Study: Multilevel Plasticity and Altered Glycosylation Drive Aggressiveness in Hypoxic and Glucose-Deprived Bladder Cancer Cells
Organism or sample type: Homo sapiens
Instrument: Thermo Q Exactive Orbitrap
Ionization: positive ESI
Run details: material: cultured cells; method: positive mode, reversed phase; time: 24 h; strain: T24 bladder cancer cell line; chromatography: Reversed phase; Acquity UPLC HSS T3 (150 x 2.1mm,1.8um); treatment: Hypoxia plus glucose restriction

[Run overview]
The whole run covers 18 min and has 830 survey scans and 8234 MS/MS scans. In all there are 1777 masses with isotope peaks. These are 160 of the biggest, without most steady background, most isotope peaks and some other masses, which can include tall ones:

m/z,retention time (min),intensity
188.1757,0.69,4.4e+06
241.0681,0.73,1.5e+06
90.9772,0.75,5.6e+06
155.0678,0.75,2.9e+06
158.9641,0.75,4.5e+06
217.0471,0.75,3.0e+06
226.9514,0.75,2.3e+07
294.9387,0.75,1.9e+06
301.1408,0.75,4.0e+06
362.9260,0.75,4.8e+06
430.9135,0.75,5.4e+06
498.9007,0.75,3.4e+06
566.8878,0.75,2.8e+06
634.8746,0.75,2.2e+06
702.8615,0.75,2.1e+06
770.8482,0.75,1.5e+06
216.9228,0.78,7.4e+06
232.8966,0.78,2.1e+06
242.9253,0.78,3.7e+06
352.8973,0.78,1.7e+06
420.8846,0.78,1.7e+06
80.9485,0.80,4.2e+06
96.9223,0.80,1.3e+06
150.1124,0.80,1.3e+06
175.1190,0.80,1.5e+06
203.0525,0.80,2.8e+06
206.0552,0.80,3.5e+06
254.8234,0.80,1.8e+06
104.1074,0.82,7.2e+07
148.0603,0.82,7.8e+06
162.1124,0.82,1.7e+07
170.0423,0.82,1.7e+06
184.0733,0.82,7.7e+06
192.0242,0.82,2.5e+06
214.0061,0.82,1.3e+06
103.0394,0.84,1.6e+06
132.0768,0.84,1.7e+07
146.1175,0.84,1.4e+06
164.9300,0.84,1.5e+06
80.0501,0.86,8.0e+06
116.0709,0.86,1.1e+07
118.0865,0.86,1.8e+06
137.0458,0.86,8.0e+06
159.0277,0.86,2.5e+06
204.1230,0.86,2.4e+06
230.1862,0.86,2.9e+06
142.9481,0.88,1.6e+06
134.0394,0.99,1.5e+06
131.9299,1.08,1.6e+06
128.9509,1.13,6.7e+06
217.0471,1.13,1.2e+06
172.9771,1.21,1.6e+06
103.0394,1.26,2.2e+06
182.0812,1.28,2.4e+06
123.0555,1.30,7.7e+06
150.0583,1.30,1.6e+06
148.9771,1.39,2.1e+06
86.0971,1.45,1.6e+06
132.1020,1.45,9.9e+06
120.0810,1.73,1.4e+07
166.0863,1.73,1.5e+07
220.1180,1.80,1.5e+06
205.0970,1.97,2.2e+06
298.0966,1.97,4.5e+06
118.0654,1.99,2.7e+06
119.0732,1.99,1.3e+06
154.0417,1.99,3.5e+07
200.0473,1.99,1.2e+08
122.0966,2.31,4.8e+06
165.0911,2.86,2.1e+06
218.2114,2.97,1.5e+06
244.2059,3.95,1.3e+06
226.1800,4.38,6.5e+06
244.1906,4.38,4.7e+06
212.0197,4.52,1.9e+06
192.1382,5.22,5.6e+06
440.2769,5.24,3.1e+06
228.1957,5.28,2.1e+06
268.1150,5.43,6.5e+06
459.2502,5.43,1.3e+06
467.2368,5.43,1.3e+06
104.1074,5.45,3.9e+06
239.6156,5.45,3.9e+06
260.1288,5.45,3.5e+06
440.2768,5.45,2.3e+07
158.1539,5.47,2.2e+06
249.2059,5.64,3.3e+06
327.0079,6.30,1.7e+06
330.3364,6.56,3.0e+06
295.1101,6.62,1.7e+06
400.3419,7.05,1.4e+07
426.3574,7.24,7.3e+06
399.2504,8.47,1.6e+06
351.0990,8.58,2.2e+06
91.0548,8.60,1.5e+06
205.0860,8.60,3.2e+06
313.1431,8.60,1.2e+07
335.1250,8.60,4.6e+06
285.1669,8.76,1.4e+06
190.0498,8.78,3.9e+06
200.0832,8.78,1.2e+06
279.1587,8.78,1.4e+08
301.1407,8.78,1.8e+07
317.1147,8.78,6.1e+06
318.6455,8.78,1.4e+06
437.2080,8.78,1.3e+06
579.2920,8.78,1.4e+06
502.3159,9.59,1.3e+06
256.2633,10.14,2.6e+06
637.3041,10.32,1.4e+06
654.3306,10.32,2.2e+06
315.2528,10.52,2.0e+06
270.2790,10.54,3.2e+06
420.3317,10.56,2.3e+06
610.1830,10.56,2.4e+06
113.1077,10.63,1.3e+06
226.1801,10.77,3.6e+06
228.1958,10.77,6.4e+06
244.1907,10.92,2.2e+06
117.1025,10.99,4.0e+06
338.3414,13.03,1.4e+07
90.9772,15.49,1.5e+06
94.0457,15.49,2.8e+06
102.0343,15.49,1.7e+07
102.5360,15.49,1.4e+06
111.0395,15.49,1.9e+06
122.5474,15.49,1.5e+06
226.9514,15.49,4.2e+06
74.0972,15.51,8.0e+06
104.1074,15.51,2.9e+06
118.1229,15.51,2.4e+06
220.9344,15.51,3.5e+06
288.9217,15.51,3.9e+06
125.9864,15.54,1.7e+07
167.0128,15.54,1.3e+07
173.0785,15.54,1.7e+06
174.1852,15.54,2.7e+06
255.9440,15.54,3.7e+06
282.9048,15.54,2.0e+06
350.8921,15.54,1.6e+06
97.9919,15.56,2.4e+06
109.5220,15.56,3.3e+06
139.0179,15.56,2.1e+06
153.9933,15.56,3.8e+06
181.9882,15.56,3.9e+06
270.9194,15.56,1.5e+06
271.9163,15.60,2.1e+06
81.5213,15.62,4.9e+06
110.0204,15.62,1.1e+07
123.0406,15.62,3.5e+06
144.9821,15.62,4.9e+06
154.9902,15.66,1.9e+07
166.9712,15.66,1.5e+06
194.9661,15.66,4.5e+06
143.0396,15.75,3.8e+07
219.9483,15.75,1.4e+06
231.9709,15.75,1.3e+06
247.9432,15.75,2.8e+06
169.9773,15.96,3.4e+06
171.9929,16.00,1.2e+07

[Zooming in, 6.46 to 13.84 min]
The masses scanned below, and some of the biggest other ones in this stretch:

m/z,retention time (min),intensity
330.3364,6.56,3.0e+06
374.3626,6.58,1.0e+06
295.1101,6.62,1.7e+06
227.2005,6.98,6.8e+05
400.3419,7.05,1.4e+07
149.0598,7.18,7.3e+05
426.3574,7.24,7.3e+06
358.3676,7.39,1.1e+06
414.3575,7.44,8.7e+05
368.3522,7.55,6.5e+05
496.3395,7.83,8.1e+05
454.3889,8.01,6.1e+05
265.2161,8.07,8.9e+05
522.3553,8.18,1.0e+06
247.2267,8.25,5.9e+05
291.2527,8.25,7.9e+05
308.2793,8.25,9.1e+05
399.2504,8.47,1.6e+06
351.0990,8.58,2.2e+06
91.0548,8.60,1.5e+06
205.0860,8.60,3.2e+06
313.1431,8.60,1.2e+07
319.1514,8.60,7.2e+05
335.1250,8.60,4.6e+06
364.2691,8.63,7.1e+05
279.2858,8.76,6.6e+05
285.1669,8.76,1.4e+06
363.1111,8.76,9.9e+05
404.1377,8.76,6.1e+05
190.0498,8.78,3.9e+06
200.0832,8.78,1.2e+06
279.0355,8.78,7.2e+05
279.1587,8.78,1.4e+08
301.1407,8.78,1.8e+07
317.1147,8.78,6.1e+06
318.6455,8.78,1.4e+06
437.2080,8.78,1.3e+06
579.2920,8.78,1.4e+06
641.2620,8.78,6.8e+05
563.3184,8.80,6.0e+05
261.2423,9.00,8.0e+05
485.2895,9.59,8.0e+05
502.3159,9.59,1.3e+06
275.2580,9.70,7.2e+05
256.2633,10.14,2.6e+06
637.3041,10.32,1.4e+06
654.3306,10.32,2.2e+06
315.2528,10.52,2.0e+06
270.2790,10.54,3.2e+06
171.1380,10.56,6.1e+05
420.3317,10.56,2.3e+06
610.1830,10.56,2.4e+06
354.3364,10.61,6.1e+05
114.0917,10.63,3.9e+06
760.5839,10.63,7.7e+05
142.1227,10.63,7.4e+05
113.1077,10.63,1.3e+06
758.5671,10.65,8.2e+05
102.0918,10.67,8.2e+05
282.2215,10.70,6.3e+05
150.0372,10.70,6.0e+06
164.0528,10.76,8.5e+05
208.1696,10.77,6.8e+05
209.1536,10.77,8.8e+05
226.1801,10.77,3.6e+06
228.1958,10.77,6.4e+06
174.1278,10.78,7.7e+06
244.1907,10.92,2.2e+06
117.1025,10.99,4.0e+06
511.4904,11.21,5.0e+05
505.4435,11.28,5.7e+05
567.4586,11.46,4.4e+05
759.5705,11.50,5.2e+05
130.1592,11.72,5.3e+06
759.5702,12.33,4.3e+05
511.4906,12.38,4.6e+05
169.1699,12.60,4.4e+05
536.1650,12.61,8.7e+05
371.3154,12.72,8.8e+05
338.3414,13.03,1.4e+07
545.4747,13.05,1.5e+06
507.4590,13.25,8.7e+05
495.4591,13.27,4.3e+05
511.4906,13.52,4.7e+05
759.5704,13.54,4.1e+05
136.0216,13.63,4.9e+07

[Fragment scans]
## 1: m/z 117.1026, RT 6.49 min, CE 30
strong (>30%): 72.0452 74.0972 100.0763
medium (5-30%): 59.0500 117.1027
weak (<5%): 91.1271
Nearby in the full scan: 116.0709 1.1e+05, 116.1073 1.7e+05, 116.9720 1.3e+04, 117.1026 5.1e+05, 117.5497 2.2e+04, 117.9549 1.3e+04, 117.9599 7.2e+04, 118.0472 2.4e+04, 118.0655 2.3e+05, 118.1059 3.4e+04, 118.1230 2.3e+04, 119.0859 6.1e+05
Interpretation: [M+H]+ of C5H12N2O, probably 1,1-diethylurea, CCN(CC)C(N)=O. Likely class: Organic carbonic acids and derivatives.
Possible structures for C5H12N2O [M+H]+ (probability): 1,1-diethylurea, CCN(CC)C(N)=O 0.75; none of these 0.25
Peak formulas, by exact mass: 59.0500 C3H7O+; 72.0452 C3H6NO+; 74.0972 C4H12N+; 100.0763 C5H10NO+; 117.1027 precursor

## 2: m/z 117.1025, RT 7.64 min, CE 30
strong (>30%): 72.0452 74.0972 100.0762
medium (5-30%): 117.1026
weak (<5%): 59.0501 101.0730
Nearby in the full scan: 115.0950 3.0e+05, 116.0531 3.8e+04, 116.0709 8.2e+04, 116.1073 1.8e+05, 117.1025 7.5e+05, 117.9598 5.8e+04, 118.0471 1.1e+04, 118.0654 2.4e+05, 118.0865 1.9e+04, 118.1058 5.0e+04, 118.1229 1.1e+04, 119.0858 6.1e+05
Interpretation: [M+H]+ of C5H12N2O, probably 1,1-diethylurea, CCN(CC)C(N)=O. Likely class: Organic carbonic acids and derivatives.
Possible structures for C5H12N2O [M+H]+ (probability): 1,1-diethylurea, CCN(CC)C(N)=O 0.75; none of these 0.25
Peak formulas, by exact mass: 59.0501 C3H7O+; 72.0452 C3H6NO+; 74.0972 C4H12N+; 100.0762 C5H10NO+; 117.1026 precursor

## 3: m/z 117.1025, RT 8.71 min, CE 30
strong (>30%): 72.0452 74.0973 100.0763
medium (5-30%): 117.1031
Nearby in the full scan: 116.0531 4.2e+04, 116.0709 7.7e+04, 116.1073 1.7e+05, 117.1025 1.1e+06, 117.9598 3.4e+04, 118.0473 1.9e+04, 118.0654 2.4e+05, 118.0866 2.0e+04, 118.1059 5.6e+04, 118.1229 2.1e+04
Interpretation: [M+H]+ of C5H12N2O, probably 1,1-diethylurea, CCN(CC)C(N)=O. Likely class: Organic carbonic acids and derivatives.
Possible structures for C5H12N2O [M+H]+ (probability): 1,1-diethylurea, CCN(CC)C(N)=O 0.75; none of these 0.25
Peak formulas, by exact mass: 72.0452 C3H6NO+; 74.0973 C4H12N+; 100.0763 C5H10NO+; 117.1031 precursor

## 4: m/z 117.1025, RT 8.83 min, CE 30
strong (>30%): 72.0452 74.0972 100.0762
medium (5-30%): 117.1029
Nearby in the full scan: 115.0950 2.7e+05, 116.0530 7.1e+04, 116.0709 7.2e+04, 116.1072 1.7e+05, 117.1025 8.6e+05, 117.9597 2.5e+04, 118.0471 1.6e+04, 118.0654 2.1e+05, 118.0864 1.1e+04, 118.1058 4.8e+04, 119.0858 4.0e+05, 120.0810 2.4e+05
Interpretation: [M+H]+ of C5H12N2O, probably 1,1-diethylurea, CCN(CC)C(N)=O.
Possible structures for C5H12N2O [M+H]+ (probability): 1,1-diethylurea, CCN(CC)C(N)=O 0.75; none of these 0.25
Peak formulas, by exact mass: 72.0452 C3H6NO+; 74.0972 C4H12N+; 100.0762 C5H10NO+; 117.1029 precursor

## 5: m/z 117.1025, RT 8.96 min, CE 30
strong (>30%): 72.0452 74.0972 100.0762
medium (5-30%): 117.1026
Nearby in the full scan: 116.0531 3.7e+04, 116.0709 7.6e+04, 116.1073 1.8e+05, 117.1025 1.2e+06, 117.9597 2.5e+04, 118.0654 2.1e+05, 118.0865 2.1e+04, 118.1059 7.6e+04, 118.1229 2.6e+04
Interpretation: [M+H]+ of C5H12N2O, probably 1,1-diethylurea, CCN(CC)C(N)=O. Likely class: Organic carbonic acids and derivatives.
Possible structures for C5H12N2O [M+H]+ (probability): 1,1-diethylurea, CCN(CC)C(N)=O 0.75; none of these 0.25
Peak formulas, by exact mass: 72.0452 C3H6NO+; 74.0972 C4H12N+; 100.0762 C5H10NO+; 117.1026 precursor

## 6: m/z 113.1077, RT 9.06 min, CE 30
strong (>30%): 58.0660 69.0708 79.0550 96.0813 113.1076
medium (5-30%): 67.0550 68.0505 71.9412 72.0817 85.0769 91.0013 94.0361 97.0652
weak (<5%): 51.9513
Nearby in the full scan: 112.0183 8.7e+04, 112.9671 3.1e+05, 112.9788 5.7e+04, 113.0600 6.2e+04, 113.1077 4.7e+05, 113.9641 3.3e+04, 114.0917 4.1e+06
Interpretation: The ion is C6H13N2+. This scan alone may not settle the call. The spectrum may be mixed.
Peak formulas, by exact mass: 58.0660 C3H8N+; 67.0550 C5H7+; 68.0505 C4H6N+; 69.0708 C5H9+; 72.0817 C4H10N+; 85.0769 C4H9N2+; 96.0813 C6H10N+; 113.1076 precursor

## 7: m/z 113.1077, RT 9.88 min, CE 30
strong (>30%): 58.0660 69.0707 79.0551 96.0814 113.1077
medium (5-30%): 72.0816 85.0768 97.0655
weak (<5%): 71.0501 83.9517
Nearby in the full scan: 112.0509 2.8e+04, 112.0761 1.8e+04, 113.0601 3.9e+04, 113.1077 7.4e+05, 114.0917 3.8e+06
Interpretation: C6H13N2+; most likely C6H12N2 as [M+H]+. No structure assigned.
Peak formulas, by exact mass: 58.0660 C3H8N+; 69.0707 C5H9+; 72.0816 C4H10N+; 85.0768 C4H9N2+; 96.0814 C6H10N+; 113.1077 precursor

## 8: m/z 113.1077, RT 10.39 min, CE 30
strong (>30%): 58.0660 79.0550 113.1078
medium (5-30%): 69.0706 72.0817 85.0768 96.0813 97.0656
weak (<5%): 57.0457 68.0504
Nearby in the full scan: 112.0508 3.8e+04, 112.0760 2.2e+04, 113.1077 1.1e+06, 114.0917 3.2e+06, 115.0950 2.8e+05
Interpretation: C6H13N2+; most likely C6H12N2 as [M+H]+. No structure assigned.
Peak formulas, by exact mass: 57.0457 C2H5N2+; 58.0660 C3H8N+; 69.0706 C5H9+; 72.0817 C4H10N+; 85.0768 C4H9N2+; 96.0813 C6H10N+; 113.1078 precursor

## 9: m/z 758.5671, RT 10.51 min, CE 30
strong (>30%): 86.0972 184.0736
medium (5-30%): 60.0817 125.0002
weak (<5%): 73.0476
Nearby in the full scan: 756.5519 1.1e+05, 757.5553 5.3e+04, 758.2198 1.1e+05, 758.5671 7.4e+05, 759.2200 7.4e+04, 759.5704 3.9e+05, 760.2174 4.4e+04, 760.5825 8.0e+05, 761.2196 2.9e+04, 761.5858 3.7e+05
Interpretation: Level 3: PC 34:2 | C42H80NO8P | [M+H]+.
Peak formulas, by exact mass: 60.0817 C3H10N+; 86.0972 C5H12N+; 125.0002 C2H6O4P+; 184.0736 C5H15NO4P+

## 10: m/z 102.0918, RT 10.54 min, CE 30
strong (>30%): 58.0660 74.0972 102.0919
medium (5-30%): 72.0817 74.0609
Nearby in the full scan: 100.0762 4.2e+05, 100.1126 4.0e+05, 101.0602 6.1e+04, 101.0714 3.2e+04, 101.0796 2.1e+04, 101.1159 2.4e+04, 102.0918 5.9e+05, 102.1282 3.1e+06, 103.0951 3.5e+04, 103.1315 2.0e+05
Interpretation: The ion is C5H12NO+.
Peak formulas, by exact mass: 58.0660 C3H8N+; 72.0817 C4H10N+; 74.0609 C3H8NO+; 74.0972 C4H12N+; 102.0919 precursor

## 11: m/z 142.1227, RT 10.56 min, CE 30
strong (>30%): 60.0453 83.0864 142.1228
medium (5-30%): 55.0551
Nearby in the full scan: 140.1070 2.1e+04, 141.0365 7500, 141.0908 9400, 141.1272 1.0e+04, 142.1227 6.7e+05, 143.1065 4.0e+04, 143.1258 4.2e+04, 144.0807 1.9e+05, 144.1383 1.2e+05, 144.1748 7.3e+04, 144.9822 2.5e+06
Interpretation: C8H16NO+; most likely C8H15NO as [M+H]+. No structure assigned.
Possible structures for C8H15NO [M+H]+ (probability): N-Cyclohexylacetamide, CC(=O)NC1CCCCC1 0.47; none of these 0.53
Peak formulas, by exact mass: 55.0551 C4H7+; 60.0453 C2H6NO+; 83.0864 C6H11+; 142.1228 precursor

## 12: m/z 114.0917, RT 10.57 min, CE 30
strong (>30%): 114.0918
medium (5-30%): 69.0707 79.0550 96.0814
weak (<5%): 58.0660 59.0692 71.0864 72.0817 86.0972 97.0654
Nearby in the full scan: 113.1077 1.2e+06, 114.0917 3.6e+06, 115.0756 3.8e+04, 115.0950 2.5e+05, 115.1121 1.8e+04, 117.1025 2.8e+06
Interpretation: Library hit: Caprolactam; C6H11NO; [M+H]+; O=C1CCCCCN1. The spectrum does not separate it from Cyclohexanone oxime (ON=C1CCCCC1).
Peak formulas, by exact mass: 69.0707 C5H9+; 71.0864 C5H11+; 72.0817 C4H10N+; 79.0550 C6H7+; 86.0972 C5H12N+; 96.0814 C6H10N+; 97.0654 C6H9O+; 114.0918 precursor

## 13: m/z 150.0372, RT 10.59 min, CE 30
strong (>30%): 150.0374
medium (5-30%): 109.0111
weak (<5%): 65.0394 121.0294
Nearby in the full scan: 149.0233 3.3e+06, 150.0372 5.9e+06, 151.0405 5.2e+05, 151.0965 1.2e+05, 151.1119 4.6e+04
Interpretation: The ion is C8H8NS+. Likely class: Benzothiazoles.
Peak formulas, by exact mass: 65.0394 C5H5+; 109.0111 C6H5S+; 150.0374 precursor

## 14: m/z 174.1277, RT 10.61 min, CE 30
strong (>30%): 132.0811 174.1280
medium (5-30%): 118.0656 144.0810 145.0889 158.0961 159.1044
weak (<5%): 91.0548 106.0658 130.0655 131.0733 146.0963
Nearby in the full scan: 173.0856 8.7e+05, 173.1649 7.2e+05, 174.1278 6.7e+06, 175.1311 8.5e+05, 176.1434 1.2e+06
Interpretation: 2,2,4-Trimethyl-1,2-dihydroquinoline, C12H15N, [M+H]+, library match (level 2). SMILES CC1=CC(C)(C)Nc2ccccc21. Belongs to Quinolines and derivatives.
Peak formulas, by exact mass: 118.0656 C8H8N+; 132.0811 C9H10N+; 144.0810 C10H10N+; 145.0889 C10H11N+•; 159.1044 C11H13N+•; 174.1280 precursor

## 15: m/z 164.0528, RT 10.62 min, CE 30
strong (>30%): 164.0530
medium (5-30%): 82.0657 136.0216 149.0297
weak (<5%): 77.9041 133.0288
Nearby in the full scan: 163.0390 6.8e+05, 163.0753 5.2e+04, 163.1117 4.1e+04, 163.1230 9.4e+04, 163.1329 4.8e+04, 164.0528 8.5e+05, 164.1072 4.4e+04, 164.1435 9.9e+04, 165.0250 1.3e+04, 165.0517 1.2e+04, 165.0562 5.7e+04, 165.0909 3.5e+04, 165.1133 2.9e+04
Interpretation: C9H10NS+; most likely C9H9NS as [M+H]+. No structure assigned.
Possible structures for C9H9NS [M+H]+ (probability): 2-ethyl-1,3-benzothiazole, CCc1nc2ccccc2s1 0.43; none of these 0.57
Peak formulas, by exact mass: 82.0657 C5H8N+; 136.0216 C7H6NS+; 149.0297 C8H7NS+•; 164.0530 precursor

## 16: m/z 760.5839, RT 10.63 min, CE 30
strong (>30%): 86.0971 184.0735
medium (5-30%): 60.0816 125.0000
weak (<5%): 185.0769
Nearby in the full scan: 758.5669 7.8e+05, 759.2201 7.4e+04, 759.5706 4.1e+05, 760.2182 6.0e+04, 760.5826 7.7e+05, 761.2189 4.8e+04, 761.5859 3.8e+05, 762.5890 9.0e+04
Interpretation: phosphatidylcholine; PC 34:1; C42H82NO8P; [M+H]+.
Peak formulas, by exact mass: 60.0816 C3H10N+; 86.0971 C5H12N+; 125.0000 C2H6O4P+; 184.0735 C5H15NO4P+

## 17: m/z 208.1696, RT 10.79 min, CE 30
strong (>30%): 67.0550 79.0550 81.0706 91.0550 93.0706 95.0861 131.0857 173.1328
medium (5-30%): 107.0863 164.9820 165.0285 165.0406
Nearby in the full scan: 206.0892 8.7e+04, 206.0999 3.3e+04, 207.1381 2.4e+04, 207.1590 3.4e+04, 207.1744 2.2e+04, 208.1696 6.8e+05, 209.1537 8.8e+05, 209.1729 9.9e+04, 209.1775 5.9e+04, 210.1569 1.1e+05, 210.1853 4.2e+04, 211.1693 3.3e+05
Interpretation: The ion is C13H22NO+.
Peak formulas, by exact mass: 67.0550 C5H7+; 79.0550 C6H7+; 81.0706 C6H9+; 91.0550 C7H7+; 93.0706 C7H9+; 95.0861 C7H11+; 107.0863 C8H11+; 131.0857 C10H11+; 173.1328 C13H17+

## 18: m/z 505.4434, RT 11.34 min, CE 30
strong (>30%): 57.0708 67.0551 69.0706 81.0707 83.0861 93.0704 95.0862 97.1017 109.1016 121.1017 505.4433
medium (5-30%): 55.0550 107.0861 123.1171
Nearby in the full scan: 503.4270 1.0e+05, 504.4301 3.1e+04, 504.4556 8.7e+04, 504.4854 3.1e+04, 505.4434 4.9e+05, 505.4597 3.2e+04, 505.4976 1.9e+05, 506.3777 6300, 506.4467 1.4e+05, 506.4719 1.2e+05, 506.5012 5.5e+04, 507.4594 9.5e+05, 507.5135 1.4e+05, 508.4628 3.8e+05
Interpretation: By mass alone: 123.1171 C9H15+, 121.1017 C9H13+, 109.1016 C8H13+, 107.0861 C8H11+, 97.1017 C7H13+, 95.0862 C7H11+, 93.0704 C7H9+, 83.0861 C6H11+, 81.0707 C6H9+, 69.0706 C5H9+, 67.0551 C5H7+, 57.0708 C4H9+, 55.0550 C4H7+. Formula candidates: C33H61OS+ 0.40. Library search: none.

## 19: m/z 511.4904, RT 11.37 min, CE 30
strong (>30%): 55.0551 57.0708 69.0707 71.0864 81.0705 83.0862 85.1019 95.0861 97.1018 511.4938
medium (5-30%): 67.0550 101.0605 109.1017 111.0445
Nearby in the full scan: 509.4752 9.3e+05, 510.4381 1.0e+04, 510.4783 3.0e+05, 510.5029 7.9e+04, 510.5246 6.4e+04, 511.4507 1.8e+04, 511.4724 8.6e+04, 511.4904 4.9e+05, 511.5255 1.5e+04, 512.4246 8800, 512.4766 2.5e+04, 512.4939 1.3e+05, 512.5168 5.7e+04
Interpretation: Best ion formula, uncertain: C33H67OS+.
Peak formulas, by exact mass: 55.0551 C4H7+; 57.0708 C4H9+; 67.0550 C5H7+; 69.0707 C5H9+; 71.0864 C5H11+; 81.0705 C6H9+; 83.0862 C6H11+; 85.1019 C6H13+; 95.0861 C7H11+; 97.1018 C7H13+; 109.1017 C8H13+; 511.4938 precursor

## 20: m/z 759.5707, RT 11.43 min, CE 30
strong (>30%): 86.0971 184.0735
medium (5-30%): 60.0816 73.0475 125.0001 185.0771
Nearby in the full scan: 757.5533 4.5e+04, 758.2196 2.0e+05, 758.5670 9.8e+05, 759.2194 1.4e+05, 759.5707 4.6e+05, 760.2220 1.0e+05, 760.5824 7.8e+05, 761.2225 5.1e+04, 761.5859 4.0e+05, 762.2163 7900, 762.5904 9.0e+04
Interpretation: Likely the lipid PC 34:2 (C42H80NO8P, [M+H]+). What was isolated is the M+1 isotope of that ion.

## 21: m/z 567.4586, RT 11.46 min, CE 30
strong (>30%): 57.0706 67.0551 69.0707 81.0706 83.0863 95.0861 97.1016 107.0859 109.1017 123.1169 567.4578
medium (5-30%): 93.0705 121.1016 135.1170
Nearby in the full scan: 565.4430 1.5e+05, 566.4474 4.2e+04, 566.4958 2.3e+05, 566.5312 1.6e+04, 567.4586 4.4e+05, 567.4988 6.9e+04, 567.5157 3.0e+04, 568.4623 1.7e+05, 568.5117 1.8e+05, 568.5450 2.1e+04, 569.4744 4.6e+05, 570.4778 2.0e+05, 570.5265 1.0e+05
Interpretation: By mass alone: 135.1170 C10H15+, 123.1169 C9H15+, 121.1016 C9H13+, 109.1017 C8H13+, 107.0859 C8H11+, 97.1016 C7H13+, 95.0861 C7H11+, 93.0705 C7H9+, 83.0863 C6H11+, 81.0706 C6H9+, 69.0707 C5H9+, 67.0551 C5H7+, 57.0706 C4H9+. Formula: undetermined. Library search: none.

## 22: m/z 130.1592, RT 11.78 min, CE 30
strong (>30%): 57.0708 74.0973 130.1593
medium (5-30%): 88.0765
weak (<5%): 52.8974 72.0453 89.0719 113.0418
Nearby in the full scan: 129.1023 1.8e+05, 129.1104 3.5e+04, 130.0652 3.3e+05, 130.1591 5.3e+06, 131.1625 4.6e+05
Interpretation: The ion is C8H20N+. Likely class: Organonitrogen compounds.
Peak formulas, by exact mass: 57.0708 C4H9+; 74.0973 C4H12N+; 130.1593 precursor

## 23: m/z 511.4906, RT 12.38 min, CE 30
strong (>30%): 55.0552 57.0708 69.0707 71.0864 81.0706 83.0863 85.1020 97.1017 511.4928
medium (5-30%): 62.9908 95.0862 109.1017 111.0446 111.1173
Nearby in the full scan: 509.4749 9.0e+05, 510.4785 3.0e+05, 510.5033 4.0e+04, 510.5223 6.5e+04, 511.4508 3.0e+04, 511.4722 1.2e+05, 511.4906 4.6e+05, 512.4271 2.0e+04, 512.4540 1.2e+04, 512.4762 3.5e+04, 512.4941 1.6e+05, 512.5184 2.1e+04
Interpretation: Best ion formula, uncertain: C33H67OS+.
Peak formulas, by exact mass: 55.0552 C4H7+; 57.0708 C4H9+; 62.9908 CH3OS+; 69.0707 C5H9+; 71.0864 C5H11+; 81.0706 C6H9+; 83.0863 C6H11+; 85.1020 C6H13+; 95.0862 C7H11+; 97.1017 C7H13+; 109.1017 C8H13+; 111.1173 C8H15+; 511.4928 precursor

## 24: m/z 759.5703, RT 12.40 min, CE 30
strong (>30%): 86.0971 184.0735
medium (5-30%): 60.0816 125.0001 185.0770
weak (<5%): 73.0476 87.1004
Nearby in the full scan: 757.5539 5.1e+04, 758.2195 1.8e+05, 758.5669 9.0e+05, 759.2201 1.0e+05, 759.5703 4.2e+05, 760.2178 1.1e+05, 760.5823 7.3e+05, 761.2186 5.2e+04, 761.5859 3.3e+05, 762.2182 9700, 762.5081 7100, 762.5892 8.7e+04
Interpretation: A weak lead: PC 34:2, C42H80NO8P, [M+H]+. What was isolated is the M+1 isotope of that ion.

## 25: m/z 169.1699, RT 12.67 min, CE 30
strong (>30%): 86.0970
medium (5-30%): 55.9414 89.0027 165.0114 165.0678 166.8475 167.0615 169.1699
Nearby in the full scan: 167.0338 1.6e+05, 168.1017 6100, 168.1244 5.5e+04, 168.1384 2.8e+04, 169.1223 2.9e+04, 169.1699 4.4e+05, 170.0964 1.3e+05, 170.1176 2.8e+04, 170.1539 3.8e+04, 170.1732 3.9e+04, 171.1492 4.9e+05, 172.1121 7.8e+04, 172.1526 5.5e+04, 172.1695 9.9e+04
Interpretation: C10H21N2+; most likely C10H20N2 as [M+H]+. No structure assigned. This scan alone may not settle the call.
Peak formulas, by exact mass: 86.0970 C5H12N+; 169.1699 precursor

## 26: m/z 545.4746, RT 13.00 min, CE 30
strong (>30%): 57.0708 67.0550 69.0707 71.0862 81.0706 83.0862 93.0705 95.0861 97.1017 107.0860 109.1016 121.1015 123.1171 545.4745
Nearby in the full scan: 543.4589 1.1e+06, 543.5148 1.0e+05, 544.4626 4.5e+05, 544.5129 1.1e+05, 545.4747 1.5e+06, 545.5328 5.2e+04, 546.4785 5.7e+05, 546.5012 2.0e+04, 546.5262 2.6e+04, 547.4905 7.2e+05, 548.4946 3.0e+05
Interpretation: Formula only (level 4): ion C36H65OS+; adduct uncertain.
Peak formulas, by exact mass: 57.0708 C4H9+; 67.0550 C5H7+; 69.0707 C5H9+; 71.0862 C5H11+; 81.0706 C6H9+; 83.0862 C6H11+; 93.0705 C7H9+; 95.0861 C7H11+; 97.1017 C7H13+; 107.0860 C8H11+; 109.1016 C8H13+; 121.1015 C9H13+; 123.1171 C9H15+; 545.4745 precursor

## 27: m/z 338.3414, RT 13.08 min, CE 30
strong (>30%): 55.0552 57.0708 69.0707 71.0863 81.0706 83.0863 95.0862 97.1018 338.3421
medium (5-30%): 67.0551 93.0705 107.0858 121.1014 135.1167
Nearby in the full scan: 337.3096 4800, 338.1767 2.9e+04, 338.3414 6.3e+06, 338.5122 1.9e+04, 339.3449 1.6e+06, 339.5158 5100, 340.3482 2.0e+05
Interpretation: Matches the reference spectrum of FA 22:1 amide: C22H43NO, ion [M+H]+.
Peak formulas, by exact mass: 55.0552 C4H7+; 57.0708 C4H9+; 67.0551 C5H7+; 69.0707 C5H9+; 71.0863 C5H11+; 81.0706 C6H9+; 83.0863 C6H11+; 93.0705 C7H9+; 95.0862 C7H11+; 97.1018 C7H13+; 107.0858 C8H11+; 121.1014 C9H13+; 135.1167 C10H15+; 338.3421 precursor

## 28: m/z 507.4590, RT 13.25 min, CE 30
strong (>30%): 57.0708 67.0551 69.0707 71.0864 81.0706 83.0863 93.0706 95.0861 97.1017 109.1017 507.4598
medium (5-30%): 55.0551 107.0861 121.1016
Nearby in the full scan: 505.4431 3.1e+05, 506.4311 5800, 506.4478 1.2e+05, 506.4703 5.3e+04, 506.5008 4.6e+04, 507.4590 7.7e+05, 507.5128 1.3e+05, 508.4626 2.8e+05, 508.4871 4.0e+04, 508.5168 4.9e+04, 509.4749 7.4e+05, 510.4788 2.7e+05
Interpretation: Formula candidates: C33H63OS+ 0.52. Under C33H63OS+: peaks explained: 121.1016 C9H13+, 109.1017 C8H13+, 107.0861 C8H11+, 97.1017 C7H13+, 95.0861 C7H11+, 93.0706 C7H9+, 83.0863 C6H11+, 81.0706 C6H9+, 71.0864 C5H11+, 69.0707 C5H9+, 67.0551 C5H7+, 57.0708 C4H9+, 55.0551 C4H7+. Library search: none.

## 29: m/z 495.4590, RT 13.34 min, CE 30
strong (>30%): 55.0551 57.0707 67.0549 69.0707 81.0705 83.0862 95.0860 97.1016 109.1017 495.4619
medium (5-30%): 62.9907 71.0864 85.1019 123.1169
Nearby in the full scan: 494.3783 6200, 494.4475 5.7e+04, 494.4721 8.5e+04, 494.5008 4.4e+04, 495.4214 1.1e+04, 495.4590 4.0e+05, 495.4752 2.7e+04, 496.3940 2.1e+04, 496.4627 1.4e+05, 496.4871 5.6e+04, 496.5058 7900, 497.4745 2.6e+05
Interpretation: Best ion formula, uncertain: C32H63OS+.
Peak formulas, by exact mass: 55.0551 C4H7+; 57.0707 C4H9+; 62.9907 CH3OS+; 67.0549 C5H7+; 69.0707 C5H9+; 71.0864 C5H11+; 81.0705 C6H9+; 83.0862 C6H11+; 85.1019 C6H13+; 95.0860 C7H11+; 97.1016 C7H13+; 109.1017 C8H13+; 123.1169 C9H15+; 495.4619 precursor

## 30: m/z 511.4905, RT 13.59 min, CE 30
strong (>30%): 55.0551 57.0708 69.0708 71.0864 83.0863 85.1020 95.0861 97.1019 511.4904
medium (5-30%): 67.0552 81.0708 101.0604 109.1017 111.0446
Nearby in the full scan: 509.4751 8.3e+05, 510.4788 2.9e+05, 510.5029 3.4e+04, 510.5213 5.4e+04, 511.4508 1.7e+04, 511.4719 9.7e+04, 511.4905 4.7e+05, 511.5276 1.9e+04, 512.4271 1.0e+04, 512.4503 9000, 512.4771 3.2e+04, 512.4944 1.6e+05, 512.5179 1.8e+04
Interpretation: Best ion formula, uncertain: C33H67OS+.
Peak formulas, by exact mass: 55.0551 C4H7+; 57.0708 C4H9+; 67.0552 C5H7+; 69.0708 C5H9+; 71.0864 C5H11+; 81.0708 C6H9+; 83.0863 C6H11+; 85.1020 C6H13+; 95.0861 C7H11+; 97.1019 C7H13+; 109.1017 C8H13+; 511.4904 precursor

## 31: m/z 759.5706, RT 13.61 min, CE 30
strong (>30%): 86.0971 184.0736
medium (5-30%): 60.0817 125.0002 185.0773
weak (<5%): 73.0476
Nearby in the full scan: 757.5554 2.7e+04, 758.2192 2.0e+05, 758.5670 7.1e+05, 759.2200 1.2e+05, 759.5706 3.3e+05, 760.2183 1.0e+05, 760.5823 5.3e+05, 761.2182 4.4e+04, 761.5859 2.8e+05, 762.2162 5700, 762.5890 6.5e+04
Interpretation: A weak lead: PC 34:2, C42H80NO8P, [M+H]+. What was isolated is the M+1 isotope of that ion.

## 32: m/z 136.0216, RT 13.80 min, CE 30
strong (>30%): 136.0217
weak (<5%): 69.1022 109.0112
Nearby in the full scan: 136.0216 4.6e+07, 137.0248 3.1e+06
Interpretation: The ion is C7H6NS+. May be an in-source fragment.
Peak formulas, by exact mass: 109.0112 C6H5S+; 136.0217 precursor

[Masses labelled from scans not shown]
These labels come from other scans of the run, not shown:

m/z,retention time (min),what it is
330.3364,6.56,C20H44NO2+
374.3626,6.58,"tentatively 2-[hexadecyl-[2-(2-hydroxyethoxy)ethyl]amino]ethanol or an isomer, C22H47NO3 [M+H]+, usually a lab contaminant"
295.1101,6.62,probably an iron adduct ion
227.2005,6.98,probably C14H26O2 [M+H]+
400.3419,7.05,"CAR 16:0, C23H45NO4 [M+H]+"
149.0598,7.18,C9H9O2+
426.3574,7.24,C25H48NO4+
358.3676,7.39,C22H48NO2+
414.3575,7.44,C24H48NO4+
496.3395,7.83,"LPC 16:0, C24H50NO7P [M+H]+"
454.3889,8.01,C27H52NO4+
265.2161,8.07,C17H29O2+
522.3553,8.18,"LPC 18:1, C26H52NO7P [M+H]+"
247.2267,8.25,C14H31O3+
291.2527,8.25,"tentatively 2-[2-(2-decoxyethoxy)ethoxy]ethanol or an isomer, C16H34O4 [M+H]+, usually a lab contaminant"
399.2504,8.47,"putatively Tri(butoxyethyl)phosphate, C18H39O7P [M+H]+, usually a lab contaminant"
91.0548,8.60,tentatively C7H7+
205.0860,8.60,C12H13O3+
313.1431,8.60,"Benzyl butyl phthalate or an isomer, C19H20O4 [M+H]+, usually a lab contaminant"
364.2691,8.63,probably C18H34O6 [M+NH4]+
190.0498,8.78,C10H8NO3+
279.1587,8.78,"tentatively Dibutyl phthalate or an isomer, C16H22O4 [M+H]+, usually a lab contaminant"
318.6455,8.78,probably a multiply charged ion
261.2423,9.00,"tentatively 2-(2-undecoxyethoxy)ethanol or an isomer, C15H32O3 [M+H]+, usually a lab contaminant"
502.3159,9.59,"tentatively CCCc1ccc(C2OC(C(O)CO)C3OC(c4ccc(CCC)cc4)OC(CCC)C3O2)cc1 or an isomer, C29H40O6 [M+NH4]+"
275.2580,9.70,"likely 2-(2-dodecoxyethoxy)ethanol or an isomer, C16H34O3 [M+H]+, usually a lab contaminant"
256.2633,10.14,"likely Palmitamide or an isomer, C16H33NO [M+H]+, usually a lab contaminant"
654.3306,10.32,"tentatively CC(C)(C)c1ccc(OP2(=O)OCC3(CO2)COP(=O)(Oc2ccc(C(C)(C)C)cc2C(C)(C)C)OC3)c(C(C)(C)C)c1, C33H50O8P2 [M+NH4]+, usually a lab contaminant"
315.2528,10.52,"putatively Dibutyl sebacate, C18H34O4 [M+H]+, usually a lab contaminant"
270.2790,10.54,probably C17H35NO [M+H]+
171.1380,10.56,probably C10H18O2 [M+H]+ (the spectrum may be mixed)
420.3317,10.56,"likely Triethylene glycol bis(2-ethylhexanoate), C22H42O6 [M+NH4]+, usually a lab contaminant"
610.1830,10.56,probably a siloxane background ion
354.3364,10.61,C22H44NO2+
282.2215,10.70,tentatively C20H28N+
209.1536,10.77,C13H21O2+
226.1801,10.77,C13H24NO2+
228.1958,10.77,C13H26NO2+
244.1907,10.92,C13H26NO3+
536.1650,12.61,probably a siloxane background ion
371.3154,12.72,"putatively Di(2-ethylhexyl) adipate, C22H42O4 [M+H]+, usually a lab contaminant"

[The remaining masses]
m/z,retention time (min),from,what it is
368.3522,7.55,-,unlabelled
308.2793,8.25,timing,"probably [M+NH4]+ of the molecule that gives 291.2527 (tentatively 2-[2-(2-decoxyethoxy)ethoxy]ethanol or an isomer), usually a lab contaminant"
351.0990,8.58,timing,"probably [M+K]+ of the molecule that gives 313.1431 (Benzyl butyl phthalate or an isomer), usually a lab contaminant"
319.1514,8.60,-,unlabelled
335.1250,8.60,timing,"probably [M+Na]+ of the molecule that gives 313.1431 (Benzyl butyl phthalate or an isomer), usually a lab contaminant"
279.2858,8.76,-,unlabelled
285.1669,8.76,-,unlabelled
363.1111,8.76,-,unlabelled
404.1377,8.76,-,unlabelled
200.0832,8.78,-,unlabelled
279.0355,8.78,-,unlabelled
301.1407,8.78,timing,"probably [M+Na]+ of the molecule that gives 279.1587 (tentatively Dibutyl phthalate or an isomer), usually a lab contaminant"
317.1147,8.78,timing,"probably [M+K]+ of the molecule that gives 279.1587 (tentatively Dibutyl phthalate or an isomer), usually a lab contaminant"
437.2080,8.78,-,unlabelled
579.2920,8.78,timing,"probably [2M+Na]+ of the molecule that gives 279.1587 (tentatively Dibutyl phthalate or an isomer), usually a lab contaminant"
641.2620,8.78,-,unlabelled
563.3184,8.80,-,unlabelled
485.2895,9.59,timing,probably [M+H]+ of the molecule that gives 502.3159 (C29H40O6)
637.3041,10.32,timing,"probably [M+H]+ of the molecule that gives 654.3306 (C33H50O8P2), usually a lab contaminant"
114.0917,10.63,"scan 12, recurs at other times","putatively Caprolactam or an isomer, C6H11NO [M+H]+, usually a lab contaminant (perhaps background, or a peak's tail)"
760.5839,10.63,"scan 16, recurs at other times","PC 34:1, C42H82NO8P [M+H]+ (perhaps background, or a peak's tail)"
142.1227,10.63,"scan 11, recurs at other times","probably C8H15NO [M+H]+ (perhaps background, or a peak's tail)"
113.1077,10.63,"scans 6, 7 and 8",probably C6H12N2 [M+H]+
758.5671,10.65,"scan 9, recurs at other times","PC 34:2, C42H80NO8P [M+H]+ (perhaps background, or a peak's tail)"
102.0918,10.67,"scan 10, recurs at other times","C5H12NO+ (perhaps background, or a peak's tail)"
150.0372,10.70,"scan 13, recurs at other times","C8H8NS+ (perhaps background, or a peak's tail)"
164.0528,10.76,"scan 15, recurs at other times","probably C9H9NS [M+H]+ (perhaps background, or a peak's tail)"
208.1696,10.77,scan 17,C13H22NO+
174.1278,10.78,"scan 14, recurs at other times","putatively 2,2,4-Trimethyl-1,2-dihydroquinoline, C12H15N [M+H]+, usually a lab contaminant (perhaps background, or a peak's tail)"
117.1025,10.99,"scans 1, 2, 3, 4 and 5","likely 1,1-diethylurea, C5H12N2O [M+H]+, usually a lab contaminant"
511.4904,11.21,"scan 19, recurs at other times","tentatively C33H67OS+ (perhaps background, or a peak's tail)"
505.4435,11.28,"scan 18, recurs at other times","unlabelled (perhaps background, or a peak's tail)"
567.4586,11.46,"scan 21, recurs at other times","unlabelled (perhaps background, or a peak's tail)"
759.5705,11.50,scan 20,perhaps an isotope peak of C42H81NO8P+
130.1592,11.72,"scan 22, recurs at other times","C8H20N+ (perhaps background, or a peak's tail)"
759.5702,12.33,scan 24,perhaps an isotope peak of C42H81NO8P+
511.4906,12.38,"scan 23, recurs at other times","tentatively C33H67OS+ (perhaps background, or a peak's tail)"
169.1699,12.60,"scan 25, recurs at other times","probably C10H20N2 [M+H]+ (perhaps background, or a peak's tail)"
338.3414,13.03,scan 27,"putatively FA 22:1 amide, C22H43NO [M+H]+, usually a lab contaminant"
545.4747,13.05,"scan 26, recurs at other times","C36H65OS+ (perhaps background, or a peak's tail)"
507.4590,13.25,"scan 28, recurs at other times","unlabelled (perhaps background, or a peak's tail)"
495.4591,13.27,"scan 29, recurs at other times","tentatively C32H63OS+ (perhaps background, or a peak's tail)"
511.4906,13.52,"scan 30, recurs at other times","tentatively C33H67OS+ (perhaps background, or a peak's tail)"
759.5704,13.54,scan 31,perhaps an isotope peak of C42H81NO8P+
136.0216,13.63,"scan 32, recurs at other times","probably C7H6NS+ (perhaps background, or a peak's tail)"

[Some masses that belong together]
- At 8.25 min, 2 masses probably come from one molecule, tentatively 2-[2-(2-decoxyethoxy)ethoxy]ethanol or an isomer (C16H34O4), usually a lab contaminant: 291.2527 [M+H]+ and 308.2793 [M+NH4]+.
- At 8.60 min, 3 masses probably come from one molecule, Benzyl butyl phthalate or an isomer (C19H20O4), usually a lab contaminant: 313.1431 [M+H]+, 335.1250 [M+Na]+ and 351.0990 [M+K]+.
- At 8.78 min, 4 masses probably come from one molecule, tentatively Dibutyl phthalate or an isomer (C16H22O4), usually a lab contaminant: 279.1587 [M+H]+, 301.1407 [M+Na]+, 317.1147 [M+K]+ and 579.2920 [2M+Na]+.
- At 9.59 min, 2 masses probably come from one molecule, tentatively CCCc1ccc(C2OC(C(O)CO)C3OC(c4ccc(CCC)cc4)OC(CCC)C3O2)cc1 or an isomer (C29H40O6): 502.3159 [M+NH4]+ and 485.2895 [M+H]+.
- At 10.32 min, 2 masses probably come from one molecule, tentatively CC(C)(C)c1ccc(OP2(=O)OCC3(CO2)COP(=O)(Oc2ccc(C(C)(C)C)cc2C(C)(C)C)OC3)c(C(C)(C)C)c1 (C33H50O8P2), usually a lab contaminant: 654.3306 [M+NH4]+ and 637.3041 [M+H]+.